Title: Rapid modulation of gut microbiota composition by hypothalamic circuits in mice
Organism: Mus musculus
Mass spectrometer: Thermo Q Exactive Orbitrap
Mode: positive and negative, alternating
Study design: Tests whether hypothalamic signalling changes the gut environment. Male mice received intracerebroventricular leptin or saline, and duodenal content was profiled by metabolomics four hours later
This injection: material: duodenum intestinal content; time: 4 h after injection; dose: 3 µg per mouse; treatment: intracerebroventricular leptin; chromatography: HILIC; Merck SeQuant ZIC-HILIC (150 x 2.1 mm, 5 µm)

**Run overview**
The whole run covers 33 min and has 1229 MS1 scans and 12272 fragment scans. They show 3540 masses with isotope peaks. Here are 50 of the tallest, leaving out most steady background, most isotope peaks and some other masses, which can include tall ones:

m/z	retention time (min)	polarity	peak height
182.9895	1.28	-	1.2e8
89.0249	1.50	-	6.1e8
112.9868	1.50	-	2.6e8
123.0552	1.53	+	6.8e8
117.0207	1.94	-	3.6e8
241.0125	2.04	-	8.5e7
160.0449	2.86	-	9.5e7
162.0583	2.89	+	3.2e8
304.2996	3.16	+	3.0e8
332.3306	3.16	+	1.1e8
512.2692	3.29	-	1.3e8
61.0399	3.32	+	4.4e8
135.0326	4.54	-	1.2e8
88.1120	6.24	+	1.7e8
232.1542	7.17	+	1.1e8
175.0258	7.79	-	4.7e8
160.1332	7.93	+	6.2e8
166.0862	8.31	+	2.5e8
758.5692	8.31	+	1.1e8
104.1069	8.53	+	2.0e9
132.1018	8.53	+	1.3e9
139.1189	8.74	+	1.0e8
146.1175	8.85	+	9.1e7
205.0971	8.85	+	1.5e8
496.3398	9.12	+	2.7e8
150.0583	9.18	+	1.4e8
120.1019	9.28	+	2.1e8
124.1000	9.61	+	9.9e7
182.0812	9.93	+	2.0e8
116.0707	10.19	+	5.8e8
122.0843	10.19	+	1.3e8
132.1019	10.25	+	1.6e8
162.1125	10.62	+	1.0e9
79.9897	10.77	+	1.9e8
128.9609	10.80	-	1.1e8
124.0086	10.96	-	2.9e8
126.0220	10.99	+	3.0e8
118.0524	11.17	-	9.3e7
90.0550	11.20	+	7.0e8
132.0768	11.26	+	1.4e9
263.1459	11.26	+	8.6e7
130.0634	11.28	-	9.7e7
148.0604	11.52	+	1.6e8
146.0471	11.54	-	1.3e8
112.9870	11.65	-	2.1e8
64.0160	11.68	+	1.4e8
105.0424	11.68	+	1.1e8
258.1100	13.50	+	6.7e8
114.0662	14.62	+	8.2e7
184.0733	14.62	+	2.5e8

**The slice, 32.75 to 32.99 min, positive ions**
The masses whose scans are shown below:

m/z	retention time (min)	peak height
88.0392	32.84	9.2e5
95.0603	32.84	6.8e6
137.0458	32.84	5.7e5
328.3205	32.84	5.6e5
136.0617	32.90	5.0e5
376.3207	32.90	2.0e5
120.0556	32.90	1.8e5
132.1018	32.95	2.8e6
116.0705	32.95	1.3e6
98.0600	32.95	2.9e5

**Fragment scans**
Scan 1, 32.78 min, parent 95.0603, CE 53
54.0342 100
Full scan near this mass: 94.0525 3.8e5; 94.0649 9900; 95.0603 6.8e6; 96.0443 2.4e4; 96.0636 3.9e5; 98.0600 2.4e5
Ion formula C5H7N2+; adduct and structure open.
Peak assignments:
- 54.0342 C3H4N+

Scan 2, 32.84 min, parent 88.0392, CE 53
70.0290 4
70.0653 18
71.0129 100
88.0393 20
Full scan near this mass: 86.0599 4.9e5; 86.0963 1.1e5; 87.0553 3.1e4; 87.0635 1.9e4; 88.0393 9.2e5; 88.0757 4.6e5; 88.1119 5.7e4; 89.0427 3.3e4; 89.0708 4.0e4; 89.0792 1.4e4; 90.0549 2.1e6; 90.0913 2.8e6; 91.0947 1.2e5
Ion formula C3H6NO2+; adduct and structure open.
Peak assignments:
- 88.0393 C3H6NO2+ (precursor)
- 71.0129 C3H3O2+
- 70.0290 C3H4NO+

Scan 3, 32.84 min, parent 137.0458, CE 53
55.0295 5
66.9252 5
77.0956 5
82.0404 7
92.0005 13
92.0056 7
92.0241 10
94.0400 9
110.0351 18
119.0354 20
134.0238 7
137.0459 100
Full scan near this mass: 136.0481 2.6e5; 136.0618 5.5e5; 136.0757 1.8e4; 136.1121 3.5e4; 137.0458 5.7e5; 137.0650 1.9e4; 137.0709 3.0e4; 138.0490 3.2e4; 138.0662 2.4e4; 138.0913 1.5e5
Ion C5H5N4O+, likely [M+H]+ of C5H4N4O; structure open.
Ranked candidates for C5H4N4O [M+H]+:
- 0.26 Allopurinol, Oc1ncnc2n[nH]cc12
- 0.25 Hypoxanthine, Oc1ncnc2nc[nH]c12
- 0.06 2-Hydroxypurine, O=c1ncc2[nH]cnc2[nH]1
- 0.43 none of these
Peak assignments:
- 137.0459 C5H5N4O+ (precursor)
- 119.0354 C5H3N4+
- 110.0351 C4H4N3O+
- 94.0400 C4H4N3+
- 92.0241 C4H2N3+
- 92.0005 C4N2O+•
- 82.0404 C3H4N3+
- 55.0295 C2H3N2+

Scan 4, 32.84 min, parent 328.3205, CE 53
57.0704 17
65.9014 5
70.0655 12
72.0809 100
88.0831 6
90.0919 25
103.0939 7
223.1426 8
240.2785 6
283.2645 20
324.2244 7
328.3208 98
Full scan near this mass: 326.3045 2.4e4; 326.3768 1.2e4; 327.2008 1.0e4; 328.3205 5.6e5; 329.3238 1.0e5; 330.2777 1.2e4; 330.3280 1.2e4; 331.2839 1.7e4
Ion C20H42NO2+, likely [M+H]+ of C20H41NO2; structure open. Class: Fatty Acyls.
Ranked candidates for C20H41NO2 [M+H]+:
- 0.16 2-(dimethylamino)ethyl hexadecanoate, CCCCCCCCCCCCCCCC(=O)OCCN(C)C
- 0.09 1-(dimethylamino)ethyl hexadecanoate, CCCCCCCCCCCCCCCC(=O)OC(C)N(C)C
- 0.75 none of these
Peak assignments:
- 328.3208 C20H42NO2+ (precursor)
- 90.0919 C4H12NO+
- 72.0809 C4H10N+
- 70.0655 C4H8N+
- 57.0704 C4H9+

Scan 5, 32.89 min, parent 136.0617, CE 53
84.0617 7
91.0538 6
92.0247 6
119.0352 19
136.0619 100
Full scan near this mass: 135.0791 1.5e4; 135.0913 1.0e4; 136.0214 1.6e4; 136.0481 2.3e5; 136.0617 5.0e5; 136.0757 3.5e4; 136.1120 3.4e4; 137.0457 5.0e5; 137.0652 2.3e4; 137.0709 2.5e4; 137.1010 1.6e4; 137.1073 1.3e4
Ion formula C5H6N5+; adduct and structure open. Class: Imidazopyrimidines.
Peak assignments:
- 136.0619 C5H6N5+ (precursor)
- 119.0352 C5H3N4+
- 92.0247 C4H2N3+

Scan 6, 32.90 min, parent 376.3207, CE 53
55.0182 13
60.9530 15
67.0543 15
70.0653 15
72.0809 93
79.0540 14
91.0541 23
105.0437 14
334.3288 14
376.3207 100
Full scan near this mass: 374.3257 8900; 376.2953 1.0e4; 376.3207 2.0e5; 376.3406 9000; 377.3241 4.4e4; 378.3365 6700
Ion formula probably C24H42NO2+.
Ranked candidates for C24H41NO2 [M+H]+:
- 0.19 CCCCCC=CCC=CCC=CCC=CCCCC(=O)OCCN(C)C
- 0.09 N-(4-hydroxybutyl)icosa-5,8,11,14-tetraenamide, CCCCCC=CCC=CCC=CCC=CCCCC(=O)NCCCCO
- 0.72 none of these
Peak assignments:
- 376.3207 C24H42NO2+ (precursor)
- 91.0541 C7H7+
- 79.0540 C6H7+
- 72.0809 C4H10N+
- 70.0653 C4H8N+
- 67.0543 C5H7+
- 55.0182 C3H3O+

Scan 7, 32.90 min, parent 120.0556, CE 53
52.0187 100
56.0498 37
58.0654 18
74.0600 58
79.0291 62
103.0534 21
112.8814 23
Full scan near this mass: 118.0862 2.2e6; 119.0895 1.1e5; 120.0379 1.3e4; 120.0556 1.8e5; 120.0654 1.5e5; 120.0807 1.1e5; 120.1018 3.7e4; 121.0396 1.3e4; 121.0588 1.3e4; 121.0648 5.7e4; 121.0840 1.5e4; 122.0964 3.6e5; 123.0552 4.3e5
Ion formula C6H6N3+; adduct and structure open.
Peak assignments:
- 79.0291 C4H3N2+
- 52.0187 C3H2N+

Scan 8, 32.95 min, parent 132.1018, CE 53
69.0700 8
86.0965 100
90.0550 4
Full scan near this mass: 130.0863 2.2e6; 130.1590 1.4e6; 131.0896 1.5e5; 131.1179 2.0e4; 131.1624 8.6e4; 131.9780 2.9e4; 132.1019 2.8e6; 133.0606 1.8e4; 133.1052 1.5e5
Ion C6H14NO2+, likely [M+H]+ of C6H13NO2; structure open. Class: Carboxylic acids and derivatives.
Ranked candidates for C6H13NO2 [M+H]+:
- 0.10 2-(propylamino)propanoic acid, CCCNC(C)C(=O)O
- 0.09 Leucine, CC(C)CC(N)C(=O)O
- 0.81 none of these
Peak assignments:
- 90.0550 C3H8NO2+
- 86.0965 C5H12N+
- 69.0700 C5H9+

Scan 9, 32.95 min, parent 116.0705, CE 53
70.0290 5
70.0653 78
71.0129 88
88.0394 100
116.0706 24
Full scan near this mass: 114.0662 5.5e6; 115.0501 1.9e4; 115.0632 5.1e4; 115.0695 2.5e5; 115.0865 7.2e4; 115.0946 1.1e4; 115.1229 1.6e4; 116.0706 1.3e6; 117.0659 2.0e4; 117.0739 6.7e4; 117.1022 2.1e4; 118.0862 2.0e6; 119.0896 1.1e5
Ion C5H10NO2+, likely [M+H]+ of C5H9NO2; structure open.
Peak assignments:
- 116.0706 C5H10NO2+ (precursor)
- 88.0394 C3H6NO2+
- 71.0129 C3H3O2+
- 70.0653 C4H8N+
- 70.0290 C3H4NO+

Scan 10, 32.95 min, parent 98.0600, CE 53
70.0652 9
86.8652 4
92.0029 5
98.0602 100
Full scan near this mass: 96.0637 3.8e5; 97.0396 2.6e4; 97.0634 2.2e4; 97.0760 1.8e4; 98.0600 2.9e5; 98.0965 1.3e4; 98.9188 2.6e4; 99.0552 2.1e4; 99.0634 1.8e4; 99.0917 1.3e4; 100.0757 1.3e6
Ion formula C5H8NO+; adduct and structure open.
Ranked candidates for C5H9NO2 [M+H-H2O]+:
- 0.10 Proline, O=C(O)C1CCCN1
- 0.90 none of these
Peak assignments:
- 98.0602 C5H8NO+ (precursor)
- 70.0652 C4H8N+

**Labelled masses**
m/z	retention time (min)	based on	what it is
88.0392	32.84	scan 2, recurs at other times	C3H6NO2+ (perhaps background, or a peak's tail)
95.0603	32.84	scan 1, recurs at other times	C5H7N2+ (perhaps background, or a peak's tail)
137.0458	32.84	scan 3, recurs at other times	probably C5H4N4O [M+H]+ (perhaps background, or a peak's tail)
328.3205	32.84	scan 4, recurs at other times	probably C20H41NO2 [M+H]+ (perhaps background, or a peak's tail)
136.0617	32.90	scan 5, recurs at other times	C5H6N5+ (perhaps background, or a peak's tail)
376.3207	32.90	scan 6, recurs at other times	tentatively C24H42NO2+ (perhaps background, or a peak's tail)
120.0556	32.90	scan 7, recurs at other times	C6H6N3+ (perhaps background, or a peak's tail)
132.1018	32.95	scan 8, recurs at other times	probably C6H13NO2 [M+H]+ (perhaps background, or a peak's tail)
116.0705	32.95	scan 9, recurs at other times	probably C5H9NO2 [M+H]+ (perhaps background, or a peak's tail)
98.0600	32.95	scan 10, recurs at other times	C5H8NO+ (perhaps background, or a peak's tail)